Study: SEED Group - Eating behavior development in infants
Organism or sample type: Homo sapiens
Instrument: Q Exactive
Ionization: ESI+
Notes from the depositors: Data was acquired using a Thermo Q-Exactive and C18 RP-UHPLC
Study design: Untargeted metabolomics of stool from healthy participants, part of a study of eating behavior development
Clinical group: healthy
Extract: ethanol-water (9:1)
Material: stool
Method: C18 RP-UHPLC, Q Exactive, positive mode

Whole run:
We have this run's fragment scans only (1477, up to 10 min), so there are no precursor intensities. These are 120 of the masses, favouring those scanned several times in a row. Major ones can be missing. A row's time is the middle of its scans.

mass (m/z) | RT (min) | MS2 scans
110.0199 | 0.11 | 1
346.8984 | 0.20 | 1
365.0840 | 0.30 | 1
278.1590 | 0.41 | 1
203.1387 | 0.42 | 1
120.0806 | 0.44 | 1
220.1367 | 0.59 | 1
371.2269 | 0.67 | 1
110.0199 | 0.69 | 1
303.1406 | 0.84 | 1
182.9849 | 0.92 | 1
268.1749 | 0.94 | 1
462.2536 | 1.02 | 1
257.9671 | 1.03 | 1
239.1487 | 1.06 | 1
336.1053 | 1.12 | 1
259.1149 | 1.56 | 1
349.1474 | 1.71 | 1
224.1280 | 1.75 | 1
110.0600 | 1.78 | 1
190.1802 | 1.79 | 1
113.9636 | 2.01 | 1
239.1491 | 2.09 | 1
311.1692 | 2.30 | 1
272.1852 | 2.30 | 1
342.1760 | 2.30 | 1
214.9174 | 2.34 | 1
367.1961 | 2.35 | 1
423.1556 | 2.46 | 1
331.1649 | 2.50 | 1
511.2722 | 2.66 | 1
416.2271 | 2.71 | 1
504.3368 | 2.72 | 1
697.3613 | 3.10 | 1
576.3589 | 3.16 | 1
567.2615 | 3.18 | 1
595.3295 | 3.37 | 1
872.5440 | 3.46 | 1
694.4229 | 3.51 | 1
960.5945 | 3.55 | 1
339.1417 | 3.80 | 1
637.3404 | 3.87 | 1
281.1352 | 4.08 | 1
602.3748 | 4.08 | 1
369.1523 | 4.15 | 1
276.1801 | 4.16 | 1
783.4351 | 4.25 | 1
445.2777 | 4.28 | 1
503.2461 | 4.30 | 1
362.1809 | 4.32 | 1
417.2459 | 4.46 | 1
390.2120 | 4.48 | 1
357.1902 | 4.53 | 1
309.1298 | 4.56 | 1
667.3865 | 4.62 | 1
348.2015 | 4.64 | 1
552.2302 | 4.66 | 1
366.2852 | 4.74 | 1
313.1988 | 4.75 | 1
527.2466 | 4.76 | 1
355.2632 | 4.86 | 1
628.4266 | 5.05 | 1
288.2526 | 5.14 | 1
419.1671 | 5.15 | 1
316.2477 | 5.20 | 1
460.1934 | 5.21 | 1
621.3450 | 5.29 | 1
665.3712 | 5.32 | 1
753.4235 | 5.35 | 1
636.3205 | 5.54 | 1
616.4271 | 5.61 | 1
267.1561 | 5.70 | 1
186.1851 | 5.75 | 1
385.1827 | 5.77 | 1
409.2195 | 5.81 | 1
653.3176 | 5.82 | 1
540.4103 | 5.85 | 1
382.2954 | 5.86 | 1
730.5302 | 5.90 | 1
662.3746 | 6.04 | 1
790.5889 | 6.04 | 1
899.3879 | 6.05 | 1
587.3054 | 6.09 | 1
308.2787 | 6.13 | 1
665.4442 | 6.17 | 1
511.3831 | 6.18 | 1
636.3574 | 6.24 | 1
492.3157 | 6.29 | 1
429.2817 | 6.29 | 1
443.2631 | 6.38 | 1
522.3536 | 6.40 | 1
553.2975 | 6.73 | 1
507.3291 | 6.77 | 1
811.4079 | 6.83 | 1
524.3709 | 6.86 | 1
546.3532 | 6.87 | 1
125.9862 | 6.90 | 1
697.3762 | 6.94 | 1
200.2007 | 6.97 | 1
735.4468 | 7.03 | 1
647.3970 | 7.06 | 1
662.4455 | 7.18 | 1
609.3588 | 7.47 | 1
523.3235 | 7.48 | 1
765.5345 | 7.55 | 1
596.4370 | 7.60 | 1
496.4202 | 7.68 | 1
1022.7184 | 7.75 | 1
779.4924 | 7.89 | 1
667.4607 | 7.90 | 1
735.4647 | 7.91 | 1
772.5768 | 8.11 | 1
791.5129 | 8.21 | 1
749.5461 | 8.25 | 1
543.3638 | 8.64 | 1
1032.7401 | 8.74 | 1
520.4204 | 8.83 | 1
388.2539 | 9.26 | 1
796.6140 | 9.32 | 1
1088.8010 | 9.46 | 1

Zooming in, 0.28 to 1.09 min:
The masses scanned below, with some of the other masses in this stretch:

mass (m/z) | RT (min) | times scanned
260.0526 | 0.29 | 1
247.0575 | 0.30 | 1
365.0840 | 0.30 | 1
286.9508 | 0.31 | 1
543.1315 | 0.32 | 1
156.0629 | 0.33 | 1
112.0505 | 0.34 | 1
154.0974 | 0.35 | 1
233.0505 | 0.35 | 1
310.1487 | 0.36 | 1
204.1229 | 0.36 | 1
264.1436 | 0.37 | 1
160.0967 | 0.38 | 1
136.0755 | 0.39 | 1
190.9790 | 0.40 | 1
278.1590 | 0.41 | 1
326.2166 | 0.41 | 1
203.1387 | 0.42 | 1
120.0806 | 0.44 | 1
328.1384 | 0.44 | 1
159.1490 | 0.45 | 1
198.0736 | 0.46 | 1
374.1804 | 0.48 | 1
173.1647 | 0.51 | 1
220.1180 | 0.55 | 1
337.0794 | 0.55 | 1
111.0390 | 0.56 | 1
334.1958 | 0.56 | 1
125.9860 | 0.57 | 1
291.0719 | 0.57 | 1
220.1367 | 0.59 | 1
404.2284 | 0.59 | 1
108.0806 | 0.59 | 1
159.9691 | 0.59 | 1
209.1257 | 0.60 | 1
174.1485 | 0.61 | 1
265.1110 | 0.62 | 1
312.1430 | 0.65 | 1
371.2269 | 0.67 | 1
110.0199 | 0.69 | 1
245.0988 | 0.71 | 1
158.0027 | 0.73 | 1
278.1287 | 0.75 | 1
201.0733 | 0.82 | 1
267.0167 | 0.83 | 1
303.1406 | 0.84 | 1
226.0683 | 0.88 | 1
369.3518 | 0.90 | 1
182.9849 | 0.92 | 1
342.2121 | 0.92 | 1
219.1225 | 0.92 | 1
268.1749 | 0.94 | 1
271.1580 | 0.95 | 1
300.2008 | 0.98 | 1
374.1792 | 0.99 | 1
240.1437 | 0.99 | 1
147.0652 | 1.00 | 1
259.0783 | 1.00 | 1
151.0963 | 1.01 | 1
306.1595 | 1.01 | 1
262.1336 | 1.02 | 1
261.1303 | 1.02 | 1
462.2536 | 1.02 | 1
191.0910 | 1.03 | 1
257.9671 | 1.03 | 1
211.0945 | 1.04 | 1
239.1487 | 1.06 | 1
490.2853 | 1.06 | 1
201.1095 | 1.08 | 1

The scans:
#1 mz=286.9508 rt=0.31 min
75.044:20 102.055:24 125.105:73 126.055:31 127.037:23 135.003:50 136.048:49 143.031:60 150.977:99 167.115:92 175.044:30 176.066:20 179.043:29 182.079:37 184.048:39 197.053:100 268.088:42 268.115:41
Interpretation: By mass alone: 75.044 C3H7O2+. Formula: undetermined. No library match.

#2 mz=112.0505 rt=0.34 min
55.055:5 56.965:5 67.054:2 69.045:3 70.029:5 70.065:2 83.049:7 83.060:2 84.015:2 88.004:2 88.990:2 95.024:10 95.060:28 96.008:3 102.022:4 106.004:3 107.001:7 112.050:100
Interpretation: Likely formula C4H5N3O ([M+H]+, ion C4H6N3O+).

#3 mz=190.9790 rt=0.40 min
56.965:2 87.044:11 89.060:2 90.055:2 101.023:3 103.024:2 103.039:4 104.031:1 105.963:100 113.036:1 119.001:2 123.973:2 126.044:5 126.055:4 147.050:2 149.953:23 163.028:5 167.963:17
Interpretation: Reads as inorganic or metal-containing ion.

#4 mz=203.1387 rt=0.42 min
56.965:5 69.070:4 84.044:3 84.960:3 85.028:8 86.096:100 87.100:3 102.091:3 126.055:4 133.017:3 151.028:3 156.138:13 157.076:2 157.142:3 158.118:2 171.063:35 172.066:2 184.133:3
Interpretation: Likely formula C9H18N2O3 ([M+H]+, ion C9H19N2O3+). Class: Carboxylic acids and derivatives.
Peak formulas, by exact mass: 69.070 = C5H9+ (C4H10N2O3 lost); 85.028 = C4H5O2+ (C5H14N2O lost); 86.096 = C5H12N+ (C4H7NO3 lost); 126.055 = C6H8NO2+
Possible structures for C9H18N2O3 [M+H]+ (probability): Leu-ala, CC(C)CC(N)C(=O)NC(C)C(=O)O, p=0.14; Ala-Ile, CCC(C)C(NC(=O)C(C)N)C(=O)O, p=0.08; H-ile-ala-oh, CCC(C)C(N)C(=O)NC(C)C(=O)O, p=0.07; something else, p=0.71

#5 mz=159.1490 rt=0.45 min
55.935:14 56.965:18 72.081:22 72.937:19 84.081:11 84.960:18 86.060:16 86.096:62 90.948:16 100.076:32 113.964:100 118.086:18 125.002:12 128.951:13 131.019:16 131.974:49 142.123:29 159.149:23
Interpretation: Likely formula C8H18N2O ([M+H]+, ion C8H19N2O+). Some main peaks are unassigned, so the spectrum may be mixed.

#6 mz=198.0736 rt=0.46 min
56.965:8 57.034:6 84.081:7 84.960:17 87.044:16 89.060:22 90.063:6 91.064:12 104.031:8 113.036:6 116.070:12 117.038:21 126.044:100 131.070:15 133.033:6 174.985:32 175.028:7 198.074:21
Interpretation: Tentative composition C7H13NNaO4+. Another ion of the same compound would help confirm this. Some main peaks are unassigned, so the spectrum may be mixed.

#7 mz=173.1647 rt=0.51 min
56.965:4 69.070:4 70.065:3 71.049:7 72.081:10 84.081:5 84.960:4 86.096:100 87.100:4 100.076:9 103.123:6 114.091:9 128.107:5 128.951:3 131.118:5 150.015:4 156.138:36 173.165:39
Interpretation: Likely formula C9H20N2O ([M+H]+, ion C9H21N2O+). Class: Carboximidic acids and derivatives.
Peak formulas, by exact mass: 71.049 = C4H7O+ (C5H14N2 lost); 72.081 = C4H10N+ (C5H11NO lost); 84.081 = C5H10N+ (C4H11NO lost); 86.096 = C5H12N+ (C4H9NO lost); 100.076 = C5H10NO+ (C4H11N lost); 103.123 = C5H15N2+ (C4H6O lost); 114.091 = C6H12NO+ (C3H9N lost); 128.107 = C7H14NO+ (C2H7N lost); 131.118 = C6H15N2O+ (C3H6 lost); 156.138 = C9H18NO+ (NH3 lost); 173.165 = precursor
Possible structures for C9H20N2O [M+H]+ (probability): N-(5-aminopentyl)butanamide, CCCC(=O)NCCCCCN (in silico), p=0.11; N-(5-aminopentyl)-2-methylpropanamide, CC(C)C(=O)NCCCCCN, p=0.05; something else, p=0.84

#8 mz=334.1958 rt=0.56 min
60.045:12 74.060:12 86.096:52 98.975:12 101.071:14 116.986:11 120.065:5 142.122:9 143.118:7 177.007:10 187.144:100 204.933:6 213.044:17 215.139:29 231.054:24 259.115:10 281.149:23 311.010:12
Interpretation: [M+H]+ of C14H27N3O6; a weak lead is Leu-Thr-Thr, CC(C)CC(N)C(=O)NC(C(=O)NC(C(=O)O)C(C)O)C(C)O or something close to it.
Peak formulas, by exact mass: 60.045 = C2H6NO+; 74.060 = C3H8NO+; 86.096 = C5H12N+; 101.071 = C4H9N2O+; 120.065 = C4H10NO3+; 142.122 = C8H16NO+ (C6H12N2O5 lost); 143.118 = C7H15N2O+ (C7H13NO5 lost); 187.144 = C9H19N2O2+ (C5H9NO4 lost); 215.139 = C10H19N2O3+ (C4H9NO3 lost); 281.149 = C14H21N2O4+ (2 H2O + NH3 lost)
Possible structures for C14H27N3O6 [M+H]+ (probability): Leu-Thr-Thr, CC(C)CC(N)C(=O)NC(C(=O)NC(C(=O)O)C(C)O)C(C)O, p=0.27; Ile-Thr-Thr, CCC(C)C(N)C(=O)NC(C(=O)NC(C(=O)O)C(C)O)C(C)O, p=0.08; something else, p=0.65

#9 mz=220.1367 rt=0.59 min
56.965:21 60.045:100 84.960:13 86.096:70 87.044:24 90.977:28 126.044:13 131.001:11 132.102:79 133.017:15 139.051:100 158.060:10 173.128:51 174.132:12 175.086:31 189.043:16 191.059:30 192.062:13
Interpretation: Composition C9H19N2O4+; not identified further. What was isolated is the M+1 isotope of that ion.

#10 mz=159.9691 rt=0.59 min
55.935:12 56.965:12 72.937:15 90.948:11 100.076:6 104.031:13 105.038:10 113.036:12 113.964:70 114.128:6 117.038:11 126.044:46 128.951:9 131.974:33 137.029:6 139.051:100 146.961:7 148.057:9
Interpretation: Reads as iron adduct ion (FeC3H6NO3+).

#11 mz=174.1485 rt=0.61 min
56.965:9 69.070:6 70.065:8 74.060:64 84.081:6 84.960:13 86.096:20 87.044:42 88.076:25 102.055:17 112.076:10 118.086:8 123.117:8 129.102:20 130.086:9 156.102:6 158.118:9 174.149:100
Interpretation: Likely formula C9H19NO2 ([M+H]+, ion C9H20NO2+).
Peak formulas, by exact mass: 69.070 = C5H9+ (C4H11NO2 lost); 70.065 = C4H8N+ (C5H12O2 lost); 74.060 = C3H8NO+ (C6H12O lost); 84.081 = C5H10N+ (C4H10O2 lost); 86.096 = C5H12N+ (C4H8O2 lost); 87.044 = C4H7O2+ (C5H13N lost); 88.076 = C4H10NO+ (C5H10O lost); 102.055 = C4H8NO2+ (C5H12 lost); 112.076 = C6H10NO+; 118.086 = C5H12NO2+ (C4H8 lost); 130.086 = C6H12NO2+ (C3H8 lost); 158.118 = C8H16NO2+ (CH4 lost); 174.149 = precursor

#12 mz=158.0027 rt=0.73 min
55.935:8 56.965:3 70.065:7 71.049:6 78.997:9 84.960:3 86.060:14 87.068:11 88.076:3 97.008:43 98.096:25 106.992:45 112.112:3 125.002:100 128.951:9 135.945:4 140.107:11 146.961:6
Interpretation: Formula: undetermined. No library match.

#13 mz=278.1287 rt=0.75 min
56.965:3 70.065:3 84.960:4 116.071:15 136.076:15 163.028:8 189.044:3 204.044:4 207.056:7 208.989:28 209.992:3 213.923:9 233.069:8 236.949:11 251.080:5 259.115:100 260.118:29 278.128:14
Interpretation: By mass alone: 136.076 C8H10NO+. Formula: undetermined. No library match.

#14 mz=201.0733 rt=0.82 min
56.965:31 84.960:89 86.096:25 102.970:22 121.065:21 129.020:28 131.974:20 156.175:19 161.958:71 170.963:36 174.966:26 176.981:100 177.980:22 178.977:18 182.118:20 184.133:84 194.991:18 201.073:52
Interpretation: Formula: undetermined. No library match.

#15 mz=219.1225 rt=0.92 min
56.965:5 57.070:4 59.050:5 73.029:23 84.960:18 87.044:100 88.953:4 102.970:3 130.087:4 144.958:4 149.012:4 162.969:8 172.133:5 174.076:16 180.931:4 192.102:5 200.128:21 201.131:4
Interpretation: Likely formula C10H18O5 ([M+H]+, ion C10H19O5+).
Peak formulas, by exact mass: 59.050 = C3H7O+ (C7H12O4 lost); 73.029 = C3H5O2+ (C7H14O3 lost); 87.044 = C4H7O2+ (C6H12O3 lost)

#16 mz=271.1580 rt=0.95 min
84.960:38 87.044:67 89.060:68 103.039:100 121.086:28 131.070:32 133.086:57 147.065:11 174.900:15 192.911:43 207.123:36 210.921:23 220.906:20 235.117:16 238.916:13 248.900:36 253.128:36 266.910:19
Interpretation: By mass alone: 121.086 C5H13O3+. Formula: undetermined. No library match.

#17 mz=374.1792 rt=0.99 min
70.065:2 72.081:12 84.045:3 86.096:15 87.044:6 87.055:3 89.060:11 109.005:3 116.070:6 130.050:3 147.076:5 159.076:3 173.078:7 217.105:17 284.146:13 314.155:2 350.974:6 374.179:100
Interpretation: By mass alone: 159.076 C6H11N2O3+, 147.076 C5H11N2O3+, 130.050 C5H8NO3+, 116.070 C5H10NO2+, 89.060 C4H9O2+, 87.055 C3H7N2O+, 87.044 C4H7O2+, 86.096 C5H12N+, 84.045 C4H6NO+, 72.081 C4H10N+, 70.065 C4H8N+. Formula: undetermined. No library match.

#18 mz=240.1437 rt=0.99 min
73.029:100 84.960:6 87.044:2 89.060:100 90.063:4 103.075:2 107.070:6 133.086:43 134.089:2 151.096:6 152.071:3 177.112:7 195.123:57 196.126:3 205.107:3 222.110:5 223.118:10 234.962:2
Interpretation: [M+NH4]+ of C9H18O6, probably 2-[2-[2-(2-hydroxyethoxy)ethoxy]ethoxy]ethyl formate, O=COCCOCCOCCOCCO. Class: Carboxylic acids and derivatives.
Peak formulas, by exact mass: 73.029 = C3H5O2+; 89.060 = C4H9O2+ from *CCOCCO; 107.070 = C4H11O3+ (C5H11NO3 lost); 151.096 = C6H15O4+ (C3H7NO2 lost); 177.112 = C8H17O4+ from *CCOCCOCCOCCO; 195.123 = C8H19O5+ (CH3NO lost); 223.118 = C9H19O6+ (NH3 lost)
Possible structures for C9H18O6 [M+NH4]+ (probability): 2-[2-[2-(2-hydroxyethoxy)ethoxy]ethoxy]ethyl formate, O=COCCOCCOCCOCCO, p=0.74; something else, p=0.26

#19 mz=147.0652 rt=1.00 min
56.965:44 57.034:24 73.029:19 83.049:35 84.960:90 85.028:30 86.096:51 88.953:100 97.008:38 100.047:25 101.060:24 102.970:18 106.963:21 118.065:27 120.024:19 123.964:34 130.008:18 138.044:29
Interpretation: Mass differences fit CH2O2 to 101.060, CH2O2 + H2O to 83.049. By mass alone: 101.060 C5H9O2+, 85.028 C4H5O2+, 83.049 C5H7O+, 73.029 C3H5O2+, 57.034 C3H5O+. Formula: undetermined. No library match.

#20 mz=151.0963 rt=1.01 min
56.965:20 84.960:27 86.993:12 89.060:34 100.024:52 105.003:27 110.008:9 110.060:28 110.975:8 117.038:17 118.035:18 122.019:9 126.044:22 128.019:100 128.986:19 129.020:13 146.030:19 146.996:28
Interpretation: Likely formula C6H14O4 ([M+H]+, ion C6H15O4+). Some main peaks are unassigned, so the spectrum may be mixed.

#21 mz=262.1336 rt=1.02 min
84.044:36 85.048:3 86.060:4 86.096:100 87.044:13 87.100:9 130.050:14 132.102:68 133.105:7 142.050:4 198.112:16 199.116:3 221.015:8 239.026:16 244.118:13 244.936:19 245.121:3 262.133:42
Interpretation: By mass alone: 87.044 C4H7O2+, 86.096 C5H12N+, 84.044 C4H6NO+. Formula: undetermined. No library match.

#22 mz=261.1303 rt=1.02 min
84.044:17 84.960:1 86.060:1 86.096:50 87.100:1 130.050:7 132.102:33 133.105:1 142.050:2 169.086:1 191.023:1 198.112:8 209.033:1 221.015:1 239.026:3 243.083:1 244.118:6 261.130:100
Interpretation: By mass alone: 132.102 C6H14NO2+, 86.096 C5H12N+, 84.044 C4H6NO+. Formula: undetermined. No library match.

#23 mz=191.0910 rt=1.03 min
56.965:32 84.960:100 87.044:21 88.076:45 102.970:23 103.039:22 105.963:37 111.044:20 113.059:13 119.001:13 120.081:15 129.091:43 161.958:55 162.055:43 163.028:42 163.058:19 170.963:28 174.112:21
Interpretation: By mass alone: 129.091 C7H13O2+, 120.081 C8H10N+, 113.059 C6H9O2+, 103.039 C4H7O3+, 88.076 C4H10NO+, 87.044 C4H7O2+. Formula: undetermined. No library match.

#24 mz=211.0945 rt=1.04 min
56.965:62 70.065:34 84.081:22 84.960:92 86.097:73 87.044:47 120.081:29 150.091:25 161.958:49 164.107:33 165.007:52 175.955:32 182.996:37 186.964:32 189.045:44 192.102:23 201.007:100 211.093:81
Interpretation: By mass alone: 120.081 C8H10N+, 87.044 C4H7O2+, 70.065 C4H8N+. Formula: undetermined. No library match.

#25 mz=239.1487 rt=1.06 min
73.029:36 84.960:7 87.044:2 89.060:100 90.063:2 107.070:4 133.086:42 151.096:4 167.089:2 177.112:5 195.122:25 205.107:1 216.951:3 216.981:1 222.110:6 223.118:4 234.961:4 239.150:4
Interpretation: [M+H]+ of C10H22O6, probably pentaethylene glycol, OCCOCCOCCOCCOCCO. Class: Organooxygen compounds.
Peak formulas, by exact mass: 73.029 = C3H5O2+; 89.060 = C4H9O2+ from *CCOCCO; 107.070 = C4H11O3+ from *OCCOCCO; 177.112 = C8H17O4+ from *CCOCCOCCOCCO; 195.122 = C8H19O5+ (C2H4O lost); 223.118 = C9H19O6+ (CH4 lost); 239.150 = precursor
Possible structures for C10H22O6 [M+H]+ (probability): pentaethylene glycol, OCCOCCOCCOCCOCCO, p=0.87; something else, p=0.13

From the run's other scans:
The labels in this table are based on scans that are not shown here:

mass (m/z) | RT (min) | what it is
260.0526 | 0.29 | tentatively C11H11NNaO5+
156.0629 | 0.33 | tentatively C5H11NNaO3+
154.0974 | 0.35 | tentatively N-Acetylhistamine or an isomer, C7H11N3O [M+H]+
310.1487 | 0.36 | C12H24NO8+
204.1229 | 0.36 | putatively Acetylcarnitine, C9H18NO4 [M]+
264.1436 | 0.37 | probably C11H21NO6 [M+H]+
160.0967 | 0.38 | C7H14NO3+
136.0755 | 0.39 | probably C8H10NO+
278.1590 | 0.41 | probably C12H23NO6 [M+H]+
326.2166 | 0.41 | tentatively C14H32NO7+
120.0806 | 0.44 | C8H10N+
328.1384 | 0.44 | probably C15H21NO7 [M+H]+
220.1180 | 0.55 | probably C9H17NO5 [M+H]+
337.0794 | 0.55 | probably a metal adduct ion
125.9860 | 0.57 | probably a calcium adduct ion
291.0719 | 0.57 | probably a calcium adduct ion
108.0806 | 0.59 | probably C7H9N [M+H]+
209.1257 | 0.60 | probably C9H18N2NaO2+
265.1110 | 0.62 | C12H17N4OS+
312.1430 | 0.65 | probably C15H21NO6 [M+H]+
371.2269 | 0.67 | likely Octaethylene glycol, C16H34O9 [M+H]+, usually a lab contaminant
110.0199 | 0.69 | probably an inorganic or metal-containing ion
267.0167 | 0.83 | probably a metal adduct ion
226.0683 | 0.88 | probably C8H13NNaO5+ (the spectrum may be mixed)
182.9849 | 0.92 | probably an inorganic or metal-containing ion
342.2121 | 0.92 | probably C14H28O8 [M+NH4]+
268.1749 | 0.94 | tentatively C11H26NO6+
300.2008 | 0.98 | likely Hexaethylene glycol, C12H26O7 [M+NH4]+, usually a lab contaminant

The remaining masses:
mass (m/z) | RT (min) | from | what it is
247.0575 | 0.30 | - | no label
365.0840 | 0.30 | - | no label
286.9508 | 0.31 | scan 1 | no label
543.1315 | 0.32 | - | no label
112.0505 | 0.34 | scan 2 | probably C4H5N3O [M+H]+
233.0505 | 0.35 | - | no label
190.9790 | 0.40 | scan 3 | probably an inorganic or metal-containing ion
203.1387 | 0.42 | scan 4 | probably C9H18N2O3 [M+H]+
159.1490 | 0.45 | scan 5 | probably C8H18N2O [M+H]+ (the spectrum may be mixed)
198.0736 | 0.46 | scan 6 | tentatively C7H13NNaO4+ (the spectrum may be mixed)
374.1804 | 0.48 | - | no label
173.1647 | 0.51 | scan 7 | probably C9H20N2O [M+H]+
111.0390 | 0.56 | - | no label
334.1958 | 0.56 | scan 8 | tentatively Leu-Thr-Thr or an isomer, C14H27N3O6 [M+H]+
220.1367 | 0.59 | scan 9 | perhaps an isotope peak of C9H19N2O4+
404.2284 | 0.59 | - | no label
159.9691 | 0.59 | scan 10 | probably an iron adduct ion
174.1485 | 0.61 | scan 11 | probably C9H19NO2 [M+H]+
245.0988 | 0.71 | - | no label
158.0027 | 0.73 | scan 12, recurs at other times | no label (perhaps background, or a peak's tail)
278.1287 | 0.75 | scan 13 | no label
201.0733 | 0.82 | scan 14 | no label
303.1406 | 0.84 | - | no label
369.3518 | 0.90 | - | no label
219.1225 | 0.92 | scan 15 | probably C10H18O5 [M+H]+
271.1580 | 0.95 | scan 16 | no label
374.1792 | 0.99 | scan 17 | no label
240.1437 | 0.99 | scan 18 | likely 2-[2-[2-(2-hydroxyethoxy)ethoxy]ethoxy]ethyl formate, C9H18O6 [M+NH4]+, usually a lab contaminant
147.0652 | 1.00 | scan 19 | no label
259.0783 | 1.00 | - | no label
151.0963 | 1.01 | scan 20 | probably C6H14O4 [M+H]+ (the spectrum may be mixed)
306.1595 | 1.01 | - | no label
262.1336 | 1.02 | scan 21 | no label
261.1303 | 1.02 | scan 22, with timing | probably [M+Na]+ of the molecule that gives 239.1487 (likely pentaethylene glycol), usually a lab contaminant
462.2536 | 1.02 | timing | probably [2M+NH4]+ of the molecule that gives 240.1437 (C9H18O6), usually a lab contaminant
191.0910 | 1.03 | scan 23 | no label
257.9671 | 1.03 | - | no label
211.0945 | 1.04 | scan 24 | no label
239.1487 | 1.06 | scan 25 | likely pentaethylene glycol, C10H22O6 [M+H]+, usually a lab contaminant
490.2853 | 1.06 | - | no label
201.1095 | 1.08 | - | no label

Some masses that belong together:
- At 0.99 min, 2 masses probably come from one molecule, likely 2-[2-[2-(2-hydroxyethoxy)ethoxy]ethoxy]ethyl formate (C9H18O6), usually a lab contaminant: 240.1437 [M+NH4]+ and 462.2536 [2M+NH4]+.
- At 1.06 min, 2 masses probably come from one molecule, likely pentaethylene glycol (C10H22O6), usually a lab contaminant: 239.1487 [M+H]+ and 261.1303 [M+Na]+.